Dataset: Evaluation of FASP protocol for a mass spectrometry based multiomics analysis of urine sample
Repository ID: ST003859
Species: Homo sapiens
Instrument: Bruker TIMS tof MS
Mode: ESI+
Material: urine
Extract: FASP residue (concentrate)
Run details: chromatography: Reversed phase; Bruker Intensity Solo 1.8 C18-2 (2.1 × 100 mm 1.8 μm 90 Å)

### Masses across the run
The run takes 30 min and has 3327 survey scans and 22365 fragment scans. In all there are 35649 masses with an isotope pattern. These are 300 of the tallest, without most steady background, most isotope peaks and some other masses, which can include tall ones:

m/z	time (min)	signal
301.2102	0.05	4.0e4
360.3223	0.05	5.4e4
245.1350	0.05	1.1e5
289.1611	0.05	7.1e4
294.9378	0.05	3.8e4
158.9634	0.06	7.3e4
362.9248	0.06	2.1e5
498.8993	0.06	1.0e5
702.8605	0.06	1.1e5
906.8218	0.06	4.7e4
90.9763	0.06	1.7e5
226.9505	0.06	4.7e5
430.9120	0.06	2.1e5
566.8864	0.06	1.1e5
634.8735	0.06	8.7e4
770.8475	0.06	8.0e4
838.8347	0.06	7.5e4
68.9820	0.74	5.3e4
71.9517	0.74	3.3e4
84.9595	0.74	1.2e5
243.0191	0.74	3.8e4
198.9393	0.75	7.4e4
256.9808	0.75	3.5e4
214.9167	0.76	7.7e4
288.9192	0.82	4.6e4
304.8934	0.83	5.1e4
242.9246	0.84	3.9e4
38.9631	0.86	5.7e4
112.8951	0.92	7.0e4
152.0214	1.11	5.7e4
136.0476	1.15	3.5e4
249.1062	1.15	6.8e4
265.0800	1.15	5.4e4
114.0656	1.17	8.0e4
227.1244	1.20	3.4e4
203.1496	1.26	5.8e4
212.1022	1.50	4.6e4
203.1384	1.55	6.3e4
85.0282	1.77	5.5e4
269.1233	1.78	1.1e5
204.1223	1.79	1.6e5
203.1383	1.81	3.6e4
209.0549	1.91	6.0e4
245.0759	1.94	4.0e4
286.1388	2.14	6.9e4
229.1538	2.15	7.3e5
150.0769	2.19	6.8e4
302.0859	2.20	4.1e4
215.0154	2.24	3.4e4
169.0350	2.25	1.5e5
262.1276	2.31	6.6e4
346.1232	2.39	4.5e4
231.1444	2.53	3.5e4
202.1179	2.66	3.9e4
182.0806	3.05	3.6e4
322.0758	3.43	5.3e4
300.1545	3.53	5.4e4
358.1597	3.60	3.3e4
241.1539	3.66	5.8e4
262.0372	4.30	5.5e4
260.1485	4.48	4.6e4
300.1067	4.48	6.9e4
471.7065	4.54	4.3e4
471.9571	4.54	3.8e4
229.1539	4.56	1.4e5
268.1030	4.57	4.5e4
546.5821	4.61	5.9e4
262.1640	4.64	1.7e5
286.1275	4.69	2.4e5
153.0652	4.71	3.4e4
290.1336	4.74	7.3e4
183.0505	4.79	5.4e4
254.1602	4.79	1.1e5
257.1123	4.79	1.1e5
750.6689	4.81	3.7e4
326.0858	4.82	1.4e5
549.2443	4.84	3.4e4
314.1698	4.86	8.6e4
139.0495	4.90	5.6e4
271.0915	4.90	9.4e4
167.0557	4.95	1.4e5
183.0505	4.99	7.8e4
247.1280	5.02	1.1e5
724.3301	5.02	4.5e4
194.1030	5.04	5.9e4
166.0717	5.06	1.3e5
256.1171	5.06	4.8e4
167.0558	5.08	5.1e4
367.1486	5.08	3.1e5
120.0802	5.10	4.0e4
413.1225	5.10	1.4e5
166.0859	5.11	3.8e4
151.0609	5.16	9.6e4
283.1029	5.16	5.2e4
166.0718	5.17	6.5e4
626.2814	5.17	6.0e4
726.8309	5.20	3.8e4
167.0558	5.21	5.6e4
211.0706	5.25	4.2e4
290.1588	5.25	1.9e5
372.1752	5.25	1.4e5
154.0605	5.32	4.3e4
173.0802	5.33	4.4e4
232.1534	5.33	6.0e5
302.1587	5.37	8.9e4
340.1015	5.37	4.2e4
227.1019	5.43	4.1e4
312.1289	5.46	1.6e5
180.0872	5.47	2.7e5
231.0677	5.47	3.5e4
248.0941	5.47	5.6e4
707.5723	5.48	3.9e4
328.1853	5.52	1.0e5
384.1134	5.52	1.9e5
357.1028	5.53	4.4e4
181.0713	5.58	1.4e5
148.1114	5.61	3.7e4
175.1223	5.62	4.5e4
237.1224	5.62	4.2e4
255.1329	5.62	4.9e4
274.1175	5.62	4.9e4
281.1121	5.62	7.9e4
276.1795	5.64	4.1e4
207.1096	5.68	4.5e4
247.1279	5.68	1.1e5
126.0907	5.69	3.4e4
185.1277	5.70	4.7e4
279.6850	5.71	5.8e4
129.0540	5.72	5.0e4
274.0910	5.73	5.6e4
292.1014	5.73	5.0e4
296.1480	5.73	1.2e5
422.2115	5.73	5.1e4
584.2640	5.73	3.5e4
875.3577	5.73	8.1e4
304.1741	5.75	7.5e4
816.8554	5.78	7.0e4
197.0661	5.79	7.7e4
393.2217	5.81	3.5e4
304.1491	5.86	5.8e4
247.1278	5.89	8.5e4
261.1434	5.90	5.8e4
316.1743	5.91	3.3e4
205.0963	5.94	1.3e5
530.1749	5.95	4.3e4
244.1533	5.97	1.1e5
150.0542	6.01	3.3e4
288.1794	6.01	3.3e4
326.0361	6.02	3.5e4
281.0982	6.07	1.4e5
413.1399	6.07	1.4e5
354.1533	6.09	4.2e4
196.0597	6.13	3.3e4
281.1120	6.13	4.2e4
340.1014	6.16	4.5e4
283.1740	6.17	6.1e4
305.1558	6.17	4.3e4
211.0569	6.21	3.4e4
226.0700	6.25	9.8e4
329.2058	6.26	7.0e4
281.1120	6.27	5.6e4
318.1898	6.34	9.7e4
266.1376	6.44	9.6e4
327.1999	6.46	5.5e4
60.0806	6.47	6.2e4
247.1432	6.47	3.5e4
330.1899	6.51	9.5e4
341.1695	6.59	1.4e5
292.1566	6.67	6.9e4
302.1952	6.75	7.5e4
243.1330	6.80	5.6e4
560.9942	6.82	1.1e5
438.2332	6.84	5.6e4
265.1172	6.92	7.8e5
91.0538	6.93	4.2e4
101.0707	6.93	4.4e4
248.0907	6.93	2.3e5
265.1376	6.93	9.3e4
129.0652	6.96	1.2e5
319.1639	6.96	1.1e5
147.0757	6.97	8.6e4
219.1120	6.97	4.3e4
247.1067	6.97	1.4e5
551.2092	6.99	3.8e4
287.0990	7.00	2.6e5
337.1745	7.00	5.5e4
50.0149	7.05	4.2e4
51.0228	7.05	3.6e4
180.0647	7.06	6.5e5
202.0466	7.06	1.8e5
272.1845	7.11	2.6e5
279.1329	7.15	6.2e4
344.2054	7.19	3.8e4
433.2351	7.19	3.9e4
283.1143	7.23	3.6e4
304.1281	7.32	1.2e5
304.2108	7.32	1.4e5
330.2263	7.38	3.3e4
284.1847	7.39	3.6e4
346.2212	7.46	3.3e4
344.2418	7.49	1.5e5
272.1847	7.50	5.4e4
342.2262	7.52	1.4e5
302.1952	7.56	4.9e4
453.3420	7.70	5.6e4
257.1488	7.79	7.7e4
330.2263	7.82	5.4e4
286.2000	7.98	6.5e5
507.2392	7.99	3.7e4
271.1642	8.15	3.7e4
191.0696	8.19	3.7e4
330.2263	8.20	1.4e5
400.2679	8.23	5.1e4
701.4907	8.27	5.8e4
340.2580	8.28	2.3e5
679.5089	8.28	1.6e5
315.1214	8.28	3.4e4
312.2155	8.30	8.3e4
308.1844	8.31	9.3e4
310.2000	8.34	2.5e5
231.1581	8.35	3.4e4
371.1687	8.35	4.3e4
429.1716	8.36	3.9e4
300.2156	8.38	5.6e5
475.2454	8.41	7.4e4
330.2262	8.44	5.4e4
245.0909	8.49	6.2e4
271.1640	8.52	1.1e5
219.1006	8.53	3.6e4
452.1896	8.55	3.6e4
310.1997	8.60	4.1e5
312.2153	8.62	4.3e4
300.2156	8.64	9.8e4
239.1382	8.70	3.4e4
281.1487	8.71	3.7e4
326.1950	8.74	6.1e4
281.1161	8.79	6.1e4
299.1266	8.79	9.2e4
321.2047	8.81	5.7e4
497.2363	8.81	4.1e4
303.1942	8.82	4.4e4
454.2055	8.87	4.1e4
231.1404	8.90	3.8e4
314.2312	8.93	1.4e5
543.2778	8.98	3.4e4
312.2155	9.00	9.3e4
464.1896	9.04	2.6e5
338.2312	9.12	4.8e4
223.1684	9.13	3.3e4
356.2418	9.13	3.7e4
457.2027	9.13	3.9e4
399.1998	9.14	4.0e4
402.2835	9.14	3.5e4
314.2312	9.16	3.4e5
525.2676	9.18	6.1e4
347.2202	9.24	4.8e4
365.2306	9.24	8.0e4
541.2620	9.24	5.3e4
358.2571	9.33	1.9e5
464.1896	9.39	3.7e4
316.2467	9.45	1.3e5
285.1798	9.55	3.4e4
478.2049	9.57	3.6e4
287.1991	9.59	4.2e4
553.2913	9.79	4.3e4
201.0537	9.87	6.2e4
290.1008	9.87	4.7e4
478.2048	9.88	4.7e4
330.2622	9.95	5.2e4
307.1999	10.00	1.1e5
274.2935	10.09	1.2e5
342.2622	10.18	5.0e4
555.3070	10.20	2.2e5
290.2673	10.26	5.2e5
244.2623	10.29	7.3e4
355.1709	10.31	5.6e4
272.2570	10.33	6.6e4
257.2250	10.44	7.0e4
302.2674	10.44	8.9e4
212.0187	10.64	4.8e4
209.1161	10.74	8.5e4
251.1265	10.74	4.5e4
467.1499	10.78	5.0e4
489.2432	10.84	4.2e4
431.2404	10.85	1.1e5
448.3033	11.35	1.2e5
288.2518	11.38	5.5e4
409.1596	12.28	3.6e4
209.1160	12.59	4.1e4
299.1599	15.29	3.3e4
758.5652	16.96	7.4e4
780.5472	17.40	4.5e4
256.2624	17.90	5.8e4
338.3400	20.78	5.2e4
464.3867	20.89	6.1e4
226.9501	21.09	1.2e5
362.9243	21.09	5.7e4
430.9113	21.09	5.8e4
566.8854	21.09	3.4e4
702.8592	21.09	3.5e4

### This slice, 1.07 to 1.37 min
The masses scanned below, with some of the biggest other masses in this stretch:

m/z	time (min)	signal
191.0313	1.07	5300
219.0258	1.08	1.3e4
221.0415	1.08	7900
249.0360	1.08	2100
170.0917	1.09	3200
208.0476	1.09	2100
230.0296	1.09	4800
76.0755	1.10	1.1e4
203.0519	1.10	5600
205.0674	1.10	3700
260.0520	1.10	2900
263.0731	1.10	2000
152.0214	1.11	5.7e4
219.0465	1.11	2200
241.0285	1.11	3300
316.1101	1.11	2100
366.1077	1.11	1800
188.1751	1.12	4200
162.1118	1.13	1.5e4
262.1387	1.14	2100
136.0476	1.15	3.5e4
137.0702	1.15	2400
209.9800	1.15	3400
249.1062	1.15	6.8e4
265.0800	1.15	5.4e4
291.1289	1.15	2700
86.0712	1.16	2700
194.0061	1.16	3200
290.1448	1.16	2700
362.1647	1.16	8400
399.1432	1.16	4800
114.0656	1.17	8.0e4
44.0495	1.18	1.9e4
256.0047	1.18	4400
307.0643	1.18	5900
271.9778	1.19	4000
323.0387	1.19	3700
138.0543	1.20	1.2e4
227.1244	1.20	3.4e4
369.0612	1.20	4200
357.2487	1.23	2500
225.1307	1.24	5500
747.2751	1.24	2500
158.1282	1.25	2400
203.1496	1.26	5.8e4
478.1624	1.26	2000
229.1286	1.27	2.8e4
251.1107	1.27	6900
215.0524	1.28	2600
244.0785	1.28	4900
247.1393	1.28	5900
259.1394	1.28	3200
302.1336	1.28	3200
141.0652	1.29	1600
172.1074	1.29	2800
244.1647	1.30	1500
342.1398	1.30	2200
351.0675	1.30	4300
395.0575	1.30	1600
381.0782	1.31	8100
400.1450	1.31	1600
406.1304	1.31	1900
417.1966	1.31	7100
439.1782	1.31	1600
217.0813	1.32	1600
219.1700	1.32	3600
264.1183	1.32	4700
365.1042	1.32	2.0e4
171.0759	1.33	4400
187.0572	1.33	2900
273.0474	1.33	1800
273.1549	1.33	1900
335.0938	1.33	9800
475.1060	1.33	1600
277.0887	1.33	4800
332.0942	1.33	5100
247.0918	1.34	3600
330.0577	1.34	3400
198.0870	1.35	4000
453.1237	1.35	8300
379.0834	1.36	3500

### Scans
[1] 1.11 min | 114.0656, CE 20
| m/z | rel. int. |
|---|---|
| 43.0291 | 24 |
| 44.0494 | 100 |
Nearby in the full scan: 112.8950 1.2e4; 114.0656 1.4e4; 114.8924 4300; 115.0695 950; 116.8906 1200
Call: The ion is C4H8N3O+. May be an in-source fragment.
Peak assignments: 44.0494: C2H6N+ (loss of C2H2N2O)

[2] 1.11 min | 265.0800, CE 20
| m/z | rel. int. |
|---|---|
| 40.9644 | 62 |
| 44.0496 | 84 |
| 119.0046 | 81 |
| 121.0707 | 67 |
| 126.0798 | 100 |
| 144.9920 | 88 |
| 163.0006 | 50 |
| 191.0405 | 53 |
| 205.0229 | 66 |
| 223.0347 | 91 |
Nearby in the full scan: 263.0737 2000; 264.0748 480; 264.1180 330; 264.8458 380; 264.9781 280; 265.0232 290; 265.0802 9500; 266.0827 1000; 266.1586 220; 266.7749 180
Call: Comes out with scan 1, and together they fit one molecule, C4H7N3O, as [M+H]+ there and [2M+K]+ here. So this ion is probably C8H14KN6O2+.

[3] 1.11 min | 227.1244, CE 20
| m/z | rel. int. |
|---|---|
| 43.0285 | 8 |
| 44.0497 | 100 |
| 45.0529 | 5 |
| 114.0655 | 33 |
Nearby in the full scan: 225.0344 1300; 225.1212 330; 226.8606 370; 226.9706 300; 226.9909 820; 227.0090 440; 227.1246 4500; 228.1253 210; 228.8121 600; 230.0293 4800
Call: Appears at about the same time as scan 1, and the two masses fit one molecule, C4H7N3O, as [M+H]+ there and [2M+H]+ here. So this ion is probably C8H15N6O2+.
Peak assignments: 44.0497: C2H6N+; 114.0655: C4H8N3O+

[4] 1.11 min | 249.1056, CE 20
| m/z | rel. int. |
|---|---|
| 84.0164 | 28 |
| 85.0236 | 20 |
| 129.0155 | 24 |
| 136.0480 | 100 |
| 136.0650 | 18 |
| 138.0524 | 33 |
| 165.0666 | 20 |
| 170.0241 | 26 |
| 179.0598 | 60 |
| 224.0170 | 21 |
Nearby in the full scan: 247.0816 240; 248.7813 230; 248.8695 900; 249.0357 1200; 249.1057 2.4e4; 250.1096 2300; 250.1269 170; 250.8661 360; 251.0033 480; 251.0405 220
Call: Comes out with scan 1, and together they fit one molecule, C4H7N3O, as [M+H]+ there and [2M+Na]+ here. [2M+Na]+ of C4H7N3O; best candidate, uncertain: Creatinine, CN1CC(=O)NC1=N. Another ion of the same compound would help confirm this.
Peak assignments: 136.0480: C4H7N3NaO+

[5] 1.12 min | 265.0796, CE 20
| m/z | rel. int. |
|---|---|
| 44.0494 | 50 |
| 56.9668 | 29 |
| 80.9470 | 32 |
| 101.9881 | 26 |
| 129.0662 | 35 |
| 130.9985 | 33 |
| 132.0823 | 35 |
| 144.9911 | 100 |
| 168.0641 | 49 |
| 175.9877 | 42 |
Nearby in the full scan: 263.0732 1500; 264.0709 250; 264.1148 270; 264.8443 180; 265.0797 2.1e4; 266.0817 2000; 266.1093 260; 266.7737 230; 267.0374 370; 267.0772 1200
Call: Comes out with scan 4, and the two masses fit one molecule, C4H7N3O, as [2M+Na]+ there and [2M+K]+ here. So this ion is probably C8H14KN6O2+.

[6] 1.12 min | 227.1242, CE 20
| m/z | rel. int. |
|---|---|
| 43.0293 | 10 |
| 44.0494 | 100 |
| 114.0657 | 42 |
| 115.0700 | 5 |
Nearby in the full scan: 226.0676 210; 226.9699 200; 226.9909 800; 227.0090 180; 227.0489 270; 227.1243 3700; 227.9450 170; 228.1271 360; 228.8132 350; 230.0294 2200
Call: Comes out with scan 1, and together they fit one molecule, C4H7N3O, as [M+H]+ there and [2M+H]+ here. The ion is then C8H15N6O2+.
Peak assignments: 44.0494: C2H6N+; 114.0657: C4H8N3O+

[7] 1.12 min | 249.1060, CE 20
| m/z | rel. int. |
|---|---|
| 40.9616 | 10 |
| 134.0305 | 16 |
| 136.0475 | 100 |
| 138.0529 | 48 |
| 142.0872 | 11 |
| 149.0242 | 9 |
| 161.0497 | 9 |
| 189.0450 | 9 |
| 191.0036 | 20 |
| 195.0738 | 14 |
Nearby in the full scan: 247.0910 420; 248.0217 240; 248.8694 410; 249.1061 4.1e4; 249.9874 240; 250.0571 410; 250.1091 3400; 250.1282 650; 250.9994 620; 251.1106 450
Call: Elutes with scan 1, and together they fit one molecule, C4H7N3O, as [M+H]+ there and [2M+Na]+ here. [2M+Na]+ of C4H7N3O; best candidate, uncertain: Creatinine, CN1CC(=O)NC1=N. Another ion of the same compound would help confirm this.
Peak assignments: 136.0475: C4H7N3NaO+; 195.0738: C7H9N5O2+•

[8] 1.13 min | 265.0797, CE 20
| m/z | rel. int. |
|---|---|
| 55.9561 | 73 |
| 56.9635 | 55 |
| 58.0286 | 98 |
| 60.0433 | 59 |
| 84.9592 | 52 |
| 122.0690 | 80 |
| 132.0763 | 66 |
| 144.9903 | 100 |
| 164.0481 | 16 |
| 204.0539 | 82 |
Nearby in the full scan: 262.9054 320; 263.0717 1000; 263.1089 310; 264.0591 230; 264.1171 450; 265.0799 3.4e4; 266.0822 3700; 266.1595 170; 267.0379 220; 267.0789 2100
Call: Comes out with scan 4, and the two masses fit one molecule, C4H7N3O, as [2M+Na]+ there and [2M+K]+ here. So this ion is probably C8H14KN6O2+.

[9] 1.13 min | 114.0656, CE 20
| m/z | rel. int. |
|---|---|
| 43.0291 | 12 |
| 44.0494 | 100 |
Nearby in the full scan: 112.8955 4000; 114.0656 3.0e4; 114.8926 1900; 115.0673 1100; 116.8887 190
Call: Elutes with scan 4, and together they fit one molecule, C4H7N3O, as [2M+Na]+ there and [M+H]+ here. The ion is then C4H8N3O+.
Peak assignments: 44.0494: C2H6N+ (loss of C2H2N2O)

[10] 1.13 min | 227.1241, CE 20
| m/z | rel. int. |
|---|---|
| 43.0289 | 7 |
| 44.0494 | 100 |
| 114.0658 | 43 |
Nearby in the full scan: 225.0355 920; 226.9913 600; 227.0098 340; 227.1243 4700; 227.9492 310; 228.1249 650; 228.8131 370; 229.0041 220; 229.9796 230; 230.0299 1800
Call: Elutes with scan 1, and together they fit one molecule, C4H7N3O, as [M+H]+ there and [2M+H]+ here. The ion is then C8H15N6O2+.
Peak assignments: 44.0494: C2H6N+; 114.0658: C4H8N3O+

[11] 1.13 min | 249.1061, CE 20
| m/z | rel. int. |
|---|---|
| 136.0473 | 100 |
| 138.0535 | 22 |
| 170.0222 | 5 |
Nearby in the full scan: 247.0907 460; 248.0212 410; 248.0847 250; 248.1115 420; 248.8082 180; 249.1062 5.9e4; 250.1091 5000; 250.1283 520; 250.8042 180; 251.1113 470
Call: Elutes with scan 1, and the two masses fit one molecule, C4H7N3O, as [M+H]+ there and [2M+Na]+ here. So this ion is probably C8H14N6NaO2+.
Peak assignments: 136.0473: C4H7N3NaO+

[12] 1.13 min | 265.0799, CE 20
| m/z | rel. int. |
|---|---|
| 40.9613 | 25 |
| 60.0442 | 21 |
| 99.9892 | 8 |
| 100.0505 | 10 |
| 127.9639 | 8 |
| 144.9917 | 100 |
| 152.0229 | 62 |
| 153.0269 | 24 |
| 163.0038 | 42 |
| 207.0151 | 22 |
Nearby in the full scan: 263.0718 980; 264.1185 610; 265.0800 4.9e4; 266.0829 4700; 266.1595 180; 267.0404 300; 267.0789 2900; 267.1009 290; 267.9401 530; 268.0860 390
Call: Comes out with scan 4, and together they fit one molecule, C4H7N3O, as [2M+Na]+ there and [2M+K]+ here. So this ion is probably C8H14KN6O2+.
Peak assignments: 60.0442: C2H6NO+; 100.0505: C3H6N3O+; 207.0151: C5H6KN5O2+•

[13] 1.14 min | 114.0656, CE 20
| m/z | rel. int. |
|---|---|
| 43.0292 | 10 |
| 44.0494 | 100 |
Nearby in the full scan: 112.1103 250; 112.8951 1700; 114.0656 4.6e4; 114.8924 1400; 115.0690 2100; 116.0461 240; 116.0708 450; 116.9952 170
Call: Appears at about the same time as scan 4, and the two masses fit one molecule, C4H7N3O, as [2M+Na]+ there and [M+H]+ here. So this ion is probably C4H8N3O+.
Peak assignments: 44.0494: C2H6N+ (loss of C2H2N2O)

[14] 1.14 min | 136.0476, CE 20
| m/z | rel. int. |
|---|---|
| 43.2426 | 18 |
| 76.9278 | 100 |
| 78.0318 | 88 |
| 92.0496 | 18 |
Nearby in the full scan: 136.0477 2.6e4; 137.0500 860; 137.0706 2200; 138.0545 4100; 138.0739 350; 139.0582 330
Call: Appears at about the same time as scan 4, and together they fit one molecule, C4H7N3O, as [2M+Na]+ there and [M+Na]+ here. The ion is then C4H7N3NaO+.

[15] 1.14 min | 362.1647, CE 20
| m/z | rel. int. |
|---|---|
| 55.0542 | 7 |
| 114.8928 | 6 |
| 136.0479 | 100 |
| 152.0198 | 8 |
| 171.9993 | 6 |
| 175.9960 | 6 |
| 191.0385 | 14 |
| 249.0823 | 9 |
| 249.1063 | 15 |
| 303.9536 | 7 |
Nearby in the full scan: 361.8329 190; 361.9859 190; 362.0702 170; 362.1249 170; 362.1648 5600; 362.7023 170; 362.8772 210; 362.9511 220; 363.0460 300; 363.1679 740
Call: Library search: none. No confident formula. Small ions: 55.0542 C4H7+.

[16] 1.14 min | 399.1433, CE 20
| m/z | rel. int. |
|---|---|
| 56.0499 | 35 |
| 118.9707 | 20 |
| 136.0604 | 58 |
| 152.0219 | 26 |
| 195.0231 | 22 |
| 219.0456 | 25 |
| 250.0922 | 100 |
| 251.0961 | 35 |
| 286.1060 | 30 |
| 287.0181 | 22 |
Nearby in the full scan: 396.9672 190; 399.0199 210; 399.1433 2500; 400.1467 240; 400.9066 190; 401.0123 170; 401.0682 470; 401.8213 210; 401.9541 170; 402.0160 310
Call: [M]+ of C15H23N6O5S; best candidate, uncertain: S-adenosyl-L-methionine, C[S+](CCC(N)C(=O)O)CC1OC(n2cnc3c(N)ncnc32)C(O)C1O. Class: 5'-deoxyribonucleosides.
Ranked candidates: S-adenosyl-L-methionine, C[S+](CCC(N)C(=O)O)CC1OC(n2cnc3c(N)ncnc32)C(O)C1O as [M]+, p=0.62; CSCCC(NCC1OC(n2cnc3c(N)ncnc32)C(O)C1O)C(=O)O as [M+H]+, p=0.03; something else, p=0.35
Peak assignments: 56.0499: C3H6N+; 152.0219: C6H4N2O3+•; 250.0922: C10H12N5O3+; 286.1060: C14H14N4O3+•; 287.0181: C7H7N6O5S+

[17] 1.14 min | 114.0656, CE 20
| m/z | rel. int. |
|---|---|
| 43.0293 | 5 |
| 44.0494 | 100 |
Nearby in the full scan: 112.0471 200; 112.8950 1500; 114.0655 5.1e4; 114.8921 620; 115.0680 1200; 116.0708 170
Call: Appears at about the same time as scan 4, and together they fit one molecule, C4H7N3O, as [2M+Na]+ there and [M+H]+ here. That would make the ion C4H8N3O+.
Peak assignments: 44.0494: C2H6N+ (loss of C2H2N2O)

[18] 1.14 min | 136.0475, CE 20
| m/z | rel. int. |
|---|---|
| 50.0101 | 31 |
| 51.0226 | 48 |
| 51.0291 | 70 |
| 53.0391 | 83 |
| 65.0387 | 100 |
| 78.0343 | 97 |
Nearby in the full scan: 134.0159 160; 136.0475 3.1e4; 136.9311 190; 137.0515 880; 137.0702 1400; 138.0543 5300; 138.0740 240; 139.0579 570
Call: Elutes with scan 4, and the two masses fit one molecule, C4H7N3O, as [2M+Na]+ there and [M+Na]+ here. The ion is then C4H7N3NaO+.

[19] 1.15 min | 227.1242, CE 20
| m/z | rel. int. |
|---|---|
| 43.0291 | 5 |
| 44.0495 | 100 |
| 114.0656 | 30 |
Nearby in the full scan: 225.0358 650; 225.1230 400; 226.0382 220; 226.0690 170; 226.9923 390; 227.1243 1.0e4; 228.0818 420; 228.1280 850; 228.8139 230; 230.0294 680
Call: Comes out with scan 1, and together they fit one molecule, C4H7N3O, as [M+H]+ there and [2M+H]+ here. The ion is then C8H15N6O2+.
Peak assignments: 44.0495: C2H6N+; 114.0656: C4H8N3O+

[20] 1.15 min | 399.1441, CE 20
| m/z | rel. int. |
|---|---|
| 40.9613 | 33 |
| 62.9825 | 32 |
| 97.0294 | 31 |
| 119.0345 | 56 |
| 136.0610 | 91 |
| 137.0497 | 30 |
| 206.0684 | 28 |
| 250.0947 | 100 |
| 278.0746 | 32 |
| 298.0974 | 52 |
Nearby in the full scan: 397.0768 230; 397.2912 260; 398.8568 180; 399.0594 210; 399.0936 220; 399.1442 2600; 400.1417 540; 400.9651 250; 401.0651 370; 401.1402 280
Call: [M]+ of C15H23N6O5S; best candidate, uncertain: S-adenosyl-L-methionine, C[S+](CCC(N)C(=O)O)CC1OC(n2cnc3c(N)ncnc32)C(O)C1O. Class: 5'-deoxyribonucleosides.
Ranked candidates for C15H23N6O5S [M]+: S-adenosyl-L-methionine, C[S+](CCC(N)C(=O)O)CC1OC(n2cnc3c(N)ncnc32)C(O)C1O, p=0.56; something else, p=0.44
Peak assignments: 119.0345: C5H3N4+; 136.0610: C5H6N5+; 206.0684: C10H10N2O3+•; 278.0746: C10H10N6O4+•

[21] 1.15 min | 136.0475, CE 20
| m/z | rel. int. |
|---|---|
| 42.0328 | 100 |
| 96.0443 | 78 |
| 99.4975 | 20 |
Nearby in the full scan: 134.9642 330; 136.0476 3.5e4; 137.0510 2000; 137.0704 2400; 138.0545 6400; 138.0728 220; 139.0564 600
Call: Appears at about the same time as scan 4, and together they fit one molecule, C4H7N3O, as [2M+Na]+ there and [M+Na]+ here. [M+Na]+ of C4H7N3O; best candidate, uncertain: Creatinine, CN1CC(=O)NC1=N. Another ion of the same compound would help confirm this.
Peak assignments: 42.0328: C2H4N+ (loss of C2H3N2NaO)

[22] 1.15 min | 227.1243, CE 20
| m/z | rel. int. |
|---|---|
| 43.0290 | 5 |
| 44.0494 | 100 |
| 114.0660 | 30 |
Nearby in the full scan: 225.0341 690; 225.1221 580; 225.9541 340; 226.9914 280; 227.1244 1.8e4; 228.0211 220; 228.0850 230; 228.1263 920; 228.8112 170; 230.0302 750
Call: Elutes with scan 1, and together they fit one molecule, C4H7N3O, as [M+H]+ there and [2M+H]+ here. So this ion is probably C8H15N6O2+.
Peak assignments: 44.0494: C2H6N+; 114.0660: C4H8N3O+

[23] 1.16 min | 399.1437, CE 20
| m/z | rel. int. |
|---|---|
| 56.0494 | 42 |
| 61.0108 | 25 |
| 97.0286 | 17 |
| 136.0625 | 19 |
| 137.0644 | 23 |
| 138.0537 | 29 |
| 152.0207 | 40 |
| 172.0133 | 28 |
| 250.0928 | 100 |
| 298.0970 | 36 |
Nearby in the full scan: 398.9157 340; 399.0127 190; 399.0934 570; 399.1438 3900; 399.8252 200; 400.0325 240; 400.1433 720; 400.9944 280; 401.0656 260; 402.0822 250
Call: [M]+ of C15H23N6O5S; best candidate, uncertain: S-adenosyl-L-methionine, C[S+](CCC(N)C(=O)O)CC1OC(n2cnc3c(N)ncnc32)C(O)C1O. Class: 5'-deoxyribonucleosides.
Ranked candidates for C15H23N6O5S [M]+: S-adenosyl-L-methionine, C[S+](CCC(N)C(=O)O)CC1OC(n2cnc3c(N)ncnc32)C(O)C1O, p=0.62; something else, p=0.38
Peak assignments: 56.0494: C3H6N+; 61.0108: C2H5S+; 97.0286: C5H5O2+; 136.0625: C7H8N2O+•; 138.0537: C7H8NO2+; 250.0928: C10H12N5O3+; 298.0970: C13H18N2O4S+•

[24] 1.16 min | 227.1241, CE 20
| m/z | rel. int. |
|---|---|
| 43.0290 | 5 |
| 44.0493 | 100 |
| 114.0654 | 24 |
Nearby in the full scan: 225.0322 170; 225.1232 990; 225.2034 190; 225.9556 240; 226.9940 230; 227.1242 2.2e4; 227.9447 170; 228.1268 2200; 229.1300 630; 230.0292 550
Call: Elutes with scan 1, and the two masses fit one molecule, C4H7N3O, as [M+H]+ there and [2M+H]+ here. That would make the ion C8H15N6O2+.
Peak assignments: 44.0493: C2H6N+; 114.0654: C4H8N3O+

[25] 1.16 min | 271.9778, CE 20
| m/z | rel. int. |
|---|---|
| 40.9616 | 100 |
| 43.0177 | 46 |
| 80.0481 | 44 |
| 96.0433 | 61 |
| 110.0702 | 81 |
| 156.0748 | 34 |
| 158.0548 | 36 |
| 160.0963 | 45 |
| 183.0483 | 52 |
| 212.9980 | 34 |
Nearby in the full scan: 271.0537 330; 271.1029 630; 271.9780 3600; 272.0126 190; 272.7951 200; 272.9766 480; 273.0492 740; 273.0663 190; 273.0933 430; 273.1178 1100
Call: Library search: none. No confident formula. Small ions: 43.0177 C2H3O+.

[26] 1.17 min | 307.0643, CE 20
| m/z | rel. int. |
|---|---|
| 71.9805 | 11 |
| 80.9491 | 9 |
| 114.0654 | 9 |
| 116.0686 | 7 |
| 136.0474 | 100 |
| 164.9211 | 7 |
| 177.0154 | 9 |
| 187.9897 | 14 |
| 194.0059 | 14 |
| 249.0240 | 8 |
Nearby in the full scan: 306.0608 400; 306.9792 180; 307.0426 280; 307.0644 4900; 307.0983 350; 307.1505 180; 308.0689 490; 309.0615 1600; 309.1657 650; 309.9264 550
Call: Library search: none. No confident formula. Small ions: 114.0654 C4H8N3O+.

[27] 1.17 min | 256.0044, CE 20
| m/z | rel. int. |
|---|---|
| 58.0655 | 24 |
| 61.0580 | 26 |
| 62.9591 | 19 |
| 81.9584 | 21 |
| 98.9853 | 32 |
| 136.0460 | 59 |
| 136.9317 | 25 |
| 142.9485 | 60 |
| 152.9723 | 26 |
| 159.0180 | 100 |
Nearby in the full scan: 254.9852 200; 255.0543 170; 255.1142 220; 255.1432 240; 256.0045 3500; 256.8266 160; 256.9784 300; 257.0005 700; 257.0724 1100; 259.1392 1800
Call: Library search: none. No confident formula.

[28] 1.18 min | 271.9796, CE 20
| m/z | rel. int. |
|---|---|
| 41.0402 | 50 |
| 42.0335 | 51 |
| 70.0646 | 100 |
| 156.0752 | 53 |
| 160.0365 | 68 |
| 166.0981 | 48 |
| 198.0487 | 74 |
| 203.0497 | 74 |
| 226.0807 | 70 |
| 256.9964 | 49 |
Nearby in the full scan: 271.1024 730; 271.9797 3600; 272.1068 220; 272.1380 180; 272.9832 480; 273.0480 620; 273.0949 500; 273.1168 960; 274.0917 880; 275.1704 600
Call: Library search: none. No confident formula. Small ions: 70.0646 C4H8N+, 42.0335 C2H4N+.

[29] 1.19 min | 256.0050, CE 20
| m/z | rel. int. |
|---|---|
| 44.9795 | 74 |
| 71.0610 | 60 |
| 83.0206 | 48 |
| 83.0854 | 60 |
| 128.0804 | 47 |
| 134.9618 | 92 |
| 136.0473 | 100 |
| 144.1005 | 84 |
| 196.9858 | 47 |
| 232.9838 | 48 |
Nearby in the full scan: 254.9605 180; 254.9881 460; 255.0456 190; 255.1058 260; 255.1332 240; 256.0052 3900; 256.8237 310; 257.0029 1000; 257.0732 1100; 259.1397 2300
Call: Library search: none. No confident formula.

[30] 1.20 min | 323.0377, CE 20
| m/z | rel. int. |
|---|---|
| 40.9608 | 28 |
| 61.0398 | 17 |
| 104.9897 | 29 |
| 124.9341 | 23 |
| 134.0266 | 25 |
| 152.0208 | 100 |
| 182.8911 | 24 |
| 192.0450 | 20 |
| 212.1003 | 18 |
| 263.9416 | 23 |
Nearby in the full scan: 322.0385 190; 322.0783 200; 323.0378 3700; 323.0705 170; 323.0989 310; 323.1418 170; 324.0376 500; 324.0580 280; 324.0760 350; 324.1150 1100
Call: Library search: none. No confident formula.

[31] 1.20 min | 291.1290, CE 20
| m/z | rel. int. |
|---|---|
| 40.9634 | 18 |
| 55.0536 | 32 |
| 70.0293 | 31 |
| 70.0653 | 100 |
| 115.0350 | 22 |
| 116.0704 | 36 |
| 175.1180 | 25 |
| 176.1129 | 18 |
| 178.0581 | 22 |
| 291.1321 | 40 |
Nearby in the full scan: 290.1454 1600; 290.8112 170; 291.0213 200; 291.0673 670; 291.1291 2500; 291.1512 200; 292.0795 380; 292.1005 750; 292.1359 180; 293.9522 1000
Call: [M+H]+ of C10H18N4O6; best candidate, uncertain: Argininosuccinic acid, N=C(NCCCC(N)C(=O)O)NC(CC(=O)O)C(=O)O. Class: Carboxylic acids and derivatives. This scan alone may not settle the call.
Ranked candidates for C10H18N4O6 [M+H]+: Argininosuccinic acid, N=C(NCCCC(N)C(=O)O)NC(CC(=O)O)C(=O)O, p=0.57; something else, p=0.43
Peak assignments: 55.0536: C4H7+; 70.0293: C3H4NO+; 70.0653: C4H8N+; 116.0704: C5H10NO2+; 175.1180: C6H15N4O2+; 291.1321: C10H19N4O6+ (precursor)

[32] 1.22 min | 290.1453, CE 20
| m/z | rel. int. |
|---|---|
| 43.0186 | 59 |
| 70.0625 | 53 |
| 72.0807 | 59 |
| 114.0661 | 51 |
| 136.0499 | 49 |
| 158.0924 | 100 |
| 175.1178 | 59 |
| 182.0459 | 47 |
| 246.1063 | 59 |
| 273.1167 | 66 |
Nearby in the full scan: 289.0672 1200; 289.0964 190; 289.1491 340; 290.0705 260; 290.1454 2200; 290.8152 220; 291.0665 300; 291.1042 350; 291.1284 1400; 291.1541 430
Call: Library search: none. No confident formula. Small ions: 114.0661 C4H8N3O+, 72.0807 C4H10N+.

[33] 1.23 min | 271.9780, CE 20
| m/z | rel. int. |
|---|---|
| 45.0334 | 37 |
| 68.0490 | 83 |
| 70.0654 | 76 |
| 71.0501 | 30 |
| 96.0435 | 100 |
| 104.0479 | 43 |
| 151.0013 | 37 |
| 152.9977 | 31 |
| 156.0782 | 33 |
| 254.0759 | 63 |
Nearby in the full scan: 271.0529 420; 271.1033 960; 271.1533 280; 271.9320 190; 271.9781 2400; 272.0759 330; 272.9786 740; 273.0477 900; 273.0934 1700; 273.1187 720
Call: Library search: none. No confident formula. Small ions: 70.0654 C4H8N+, 68.0490 C4H6N+, 45.0334 C2H5O+.

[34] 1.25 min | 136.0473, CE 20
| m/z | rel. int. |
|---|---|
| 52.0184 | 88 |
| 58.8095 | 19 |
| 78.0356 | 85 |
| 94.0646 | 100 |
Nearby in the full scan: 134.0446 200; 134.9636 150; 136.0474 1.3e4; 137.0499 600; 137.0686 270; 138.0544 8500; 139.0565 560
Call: Appears at about the same time as scan 4, and together they fit one molecule, C4H7N3O, as [2M+Na]+ there and [M+Na]+ here. So this ion is probably C4H7N3NaO+.

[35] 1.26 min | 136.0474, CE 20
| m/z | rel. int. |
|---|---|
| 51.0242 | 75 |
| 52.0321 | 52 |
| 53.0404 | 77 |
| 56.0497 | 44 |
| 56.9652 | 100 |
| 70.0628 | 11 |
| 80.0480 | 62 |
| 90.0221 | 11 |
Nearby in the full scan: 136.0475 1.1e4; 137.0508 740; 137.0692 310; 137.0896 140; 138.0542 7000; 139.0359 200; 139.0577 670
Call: Appears at about the same time as scan 4, and together they fit one molecule, C4H7N3O, as [2M+Na]+ there and [M+Na]+ here. That would make the ion C4H7N3NaO+.

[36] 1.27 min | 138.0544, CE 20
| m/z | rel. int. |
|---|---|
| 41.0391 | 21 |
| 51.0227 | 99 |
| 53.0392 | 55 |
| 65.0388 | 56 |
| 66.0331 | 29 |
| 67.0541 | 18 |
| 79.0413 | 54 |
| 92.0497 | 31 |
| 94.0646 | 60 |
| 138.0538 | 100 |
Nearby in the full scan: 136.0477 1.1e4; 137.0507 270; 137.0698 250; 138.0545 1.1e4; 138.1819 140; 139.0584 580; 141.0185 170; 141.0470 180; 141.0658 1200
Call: The ion is C7H8NO2+. Class: Pyridines and derivatives.
Peak assignments: 41.0391: C3H5+ (loss of C4H3NO2); 51.0227: C4H3+ (loss of C3H5NO2); 53.0392: C4H5+ (loss of C3H3NO2); 65.0388: C5H5+ (loss of C2H3NO2); 66.0331: C4H4N+ (loss of C3H4O2); 67.0541: C5H7+ (loss of C2HNO2); 79.0413: C5H5N+•; 92.0497: C6H6N+ (loss of CH2O2); 94.0646: C6H8N+ (loss of CO2); 138.0538: C7H8NO2+ (precursor)

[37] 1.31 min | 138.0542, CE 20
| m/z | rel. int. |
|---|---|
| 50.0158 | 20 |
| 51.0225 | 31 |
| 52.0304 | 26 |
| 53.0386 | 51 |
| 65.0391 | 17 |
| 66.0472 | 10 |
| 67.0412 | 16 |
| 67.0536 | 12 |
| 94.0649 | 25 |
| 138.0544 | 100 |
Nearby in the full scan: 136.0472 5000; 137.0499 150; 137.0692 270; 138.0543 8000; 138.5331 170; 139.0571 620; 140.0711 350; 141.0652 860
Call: The ion is C7H8NO2+. Class: Pyridines and derivatives.
Peak assignments: 50.0158: C4H2+•; 51.0225: C4H3+ (loss of C3H5NO2); 53.0386: C4H5+ (loss of C3H3NO2); 65.0391: C5H5+ (loss of C2H3NO2); 67.0536: C5H7+ (loss of C2HNO2); 94.0649: C6H8N+ (loss of CO2); 138.0544: C7H8NO2+ (precursor)

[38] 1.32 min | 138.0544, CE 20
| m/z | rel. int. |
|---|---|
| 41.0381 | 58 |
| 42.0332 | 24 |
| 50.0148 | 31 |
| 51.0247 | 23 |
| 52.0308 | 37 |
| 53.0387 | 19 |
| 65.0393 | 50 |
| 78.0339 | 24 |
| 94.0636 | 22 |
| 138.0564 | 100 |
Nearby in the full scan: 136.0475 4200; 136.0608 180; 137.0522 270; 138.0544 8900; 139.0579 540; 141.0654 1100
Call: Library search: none. No confident formula. Mass differences fit CO2 to 94.0636, C2H4O2 to 78.0339. Small ions: 78.0339 C5H4N+, 53.0387 C4H5+, 42.0332 C2H4N+, 41.0381 C3H5+.

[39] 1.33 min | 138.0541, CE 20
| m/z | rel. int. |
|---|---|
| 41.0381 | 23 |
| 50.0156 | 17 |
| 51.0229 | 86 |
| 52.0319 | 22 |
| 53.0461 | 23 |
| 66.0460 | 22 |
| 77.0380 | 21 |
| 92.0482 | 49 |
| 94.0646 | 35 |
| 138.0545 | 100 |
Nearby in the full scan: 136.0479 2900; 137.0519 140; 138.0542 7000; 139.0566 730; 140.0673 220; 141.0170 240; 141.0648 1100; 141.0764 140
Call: The ion is C7H8NO2+. Class: Pyridines and derivatives.
Peak assignments: 41.0381: C3H5+ (loss of C4H3NO2); 50.0156: C4H2+•; 51.0229: C4H3+ (loss of C3H5NO2); 77.0380: C6H5+ (loss of CH3NO2); 92.0482: C6H6N+ (loss of CH2O2); 94.0646: C6H8N+ (loss of CO2); 138.0545: C7H8NO2+ (precursor)

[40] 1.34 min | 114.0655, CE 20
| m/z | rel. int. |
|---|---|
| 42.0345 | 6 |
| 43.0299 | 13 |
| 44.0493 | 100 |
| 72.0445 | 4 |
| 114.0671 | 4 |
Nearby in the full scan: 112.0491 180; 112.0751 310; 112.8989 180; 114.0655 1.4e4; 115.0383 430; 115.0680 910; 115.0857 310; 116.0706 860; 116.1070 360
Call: This mass peaks at the same time as that of scan 4, and together they fit one molecule, C4H7N3O, as [2M+Na]+ there and [M+H]+ here. [M+H]+ of C4H7N3O, probably Creatinine, CN1CC(=O)NC1=N.
Ranked candidates for C4H7N3O [M+H]+: Creatinine, CN1CC(=O)NC1=N, p=0.70; something else, p=0.30
Peak assignments: 42.0345: C2H4N+ (loss of C2H4N2O); 44.0493: C2H6N+ (loss of C2H2N2O); 72.0445: C3H6NO+ (loss of CH2N2); 114.0671: C4H8N3O+ (precursor)

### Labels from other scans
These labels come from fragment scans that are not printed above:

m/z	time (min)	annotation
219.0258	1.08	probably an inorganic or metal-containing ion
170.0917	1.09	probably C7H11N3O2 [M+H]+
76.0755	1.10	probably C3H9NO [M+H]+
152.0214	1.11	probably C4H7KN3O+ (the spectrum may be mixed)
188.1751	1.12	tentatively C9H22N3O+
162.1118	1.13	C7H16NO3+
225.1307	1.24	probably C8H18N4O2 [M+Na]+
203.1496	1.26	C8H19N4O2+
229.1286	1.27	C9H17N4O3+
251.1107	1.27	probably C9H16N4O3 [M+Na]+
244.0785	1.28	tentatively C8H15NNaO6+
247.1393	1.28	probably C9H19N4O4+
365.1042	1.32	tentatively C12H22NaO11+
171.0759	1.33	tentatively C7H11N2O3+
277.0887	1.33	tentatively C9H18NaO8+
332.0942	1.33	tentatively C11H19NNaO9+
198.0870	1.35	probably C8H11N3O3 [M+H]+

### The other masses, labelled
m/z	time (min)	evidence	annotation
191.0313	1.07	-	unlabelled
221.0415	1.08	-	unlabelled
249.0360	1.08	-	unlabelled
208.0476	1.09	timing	probably [M+K]+ of the molecule that gives 170.0917 (C7H11N3O2)
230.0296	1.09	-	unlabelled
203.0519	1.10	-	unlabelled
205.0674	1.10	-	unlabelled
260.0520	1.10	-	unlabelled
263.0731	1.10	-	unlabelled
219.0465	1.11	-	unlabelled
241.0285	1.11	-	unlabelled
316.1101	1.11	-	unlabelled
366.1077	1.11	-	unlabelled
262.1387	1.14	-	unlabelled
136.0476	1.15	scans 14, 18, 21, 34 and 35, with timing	probably [M+Na]+ of the molecule that gives 114.0656 (likely Creatinine)
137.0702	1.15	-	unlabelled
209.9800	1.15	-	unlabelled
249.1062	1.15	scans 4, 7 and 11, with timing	probably [2M+Na]+ of the molecule that gives 114.0656 (likely Creatinine)
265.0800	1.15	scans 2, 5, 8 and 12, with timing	probably [2M+K]+ of the molecule that gives 114.0656 (likely Creatinine)
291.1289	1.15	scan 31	tentatively Argininosuccinic acid, C10H18N4O6 [M+H]+
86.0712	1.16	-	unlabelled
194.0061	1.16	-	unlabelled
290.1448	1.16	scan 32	unlabelled
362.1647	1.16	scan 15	unlabelled
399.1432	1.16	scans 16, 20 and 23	tentatively S-adenosyl-L-methionine, C15H23N6O5S [M]+
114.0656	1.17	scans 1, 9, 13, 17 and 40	likely Creatinine, C4H7N3O [M+H]+
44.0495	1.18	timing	probably an in-source fragment of the molecule that gives 114.0656 (likely Creatinine)
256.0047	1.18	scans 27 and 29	unlabelled
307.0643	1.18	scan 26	unlabelled
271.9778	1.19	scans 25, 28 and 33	unlabelled
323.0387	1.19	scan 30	unlabelled
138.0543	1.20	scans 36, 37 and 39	C7H8NO2+
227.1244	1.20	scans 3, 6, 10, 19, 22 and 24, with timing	probably [2M+H]+ of the molecule that gives 114.0656 (likely Creatinine)
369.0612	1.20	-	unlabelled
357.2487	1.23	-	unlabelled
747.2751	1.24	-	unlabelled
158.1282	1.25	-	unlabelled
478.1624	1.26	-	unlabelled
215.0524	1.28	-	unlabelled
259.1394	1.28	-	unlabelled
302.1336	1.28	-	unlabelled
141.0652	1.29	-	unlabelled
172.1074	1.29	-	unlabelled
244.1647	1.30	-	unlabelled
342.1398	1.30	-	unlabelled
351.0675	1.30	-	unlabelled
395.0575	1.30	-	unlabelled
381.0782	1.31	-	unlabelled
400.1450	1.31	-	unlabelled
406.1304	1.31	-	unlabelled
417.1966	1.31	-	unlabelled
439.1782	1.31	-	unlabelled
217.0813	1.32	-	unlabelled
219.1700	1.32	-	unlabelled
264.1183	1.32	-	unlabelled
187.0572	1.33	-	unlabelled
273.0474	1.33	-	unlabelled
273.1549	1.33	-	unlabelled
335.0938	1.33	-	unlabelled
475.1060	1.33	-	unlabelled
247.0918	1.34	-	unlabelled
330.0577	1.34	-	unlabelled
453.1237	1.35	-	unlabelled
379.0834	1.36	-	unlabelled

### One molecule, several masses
- At 1.09 min, 2 masses probably come from one molecule, C7H11N3O2: 170.0917 [M+H]+ and 208.0476 [M+K]+.
- At 1.17 min, 6 masses probably come from one molecule, likely Creatinine (C4H7N3O): 114.0656 [M+H]+, 136.0476 [M+Na]+, 227.1244 [2M+H]+, 249.1062 [2M+Na]+, 265.0800 [2M+K]+ and 44.0495 fragment.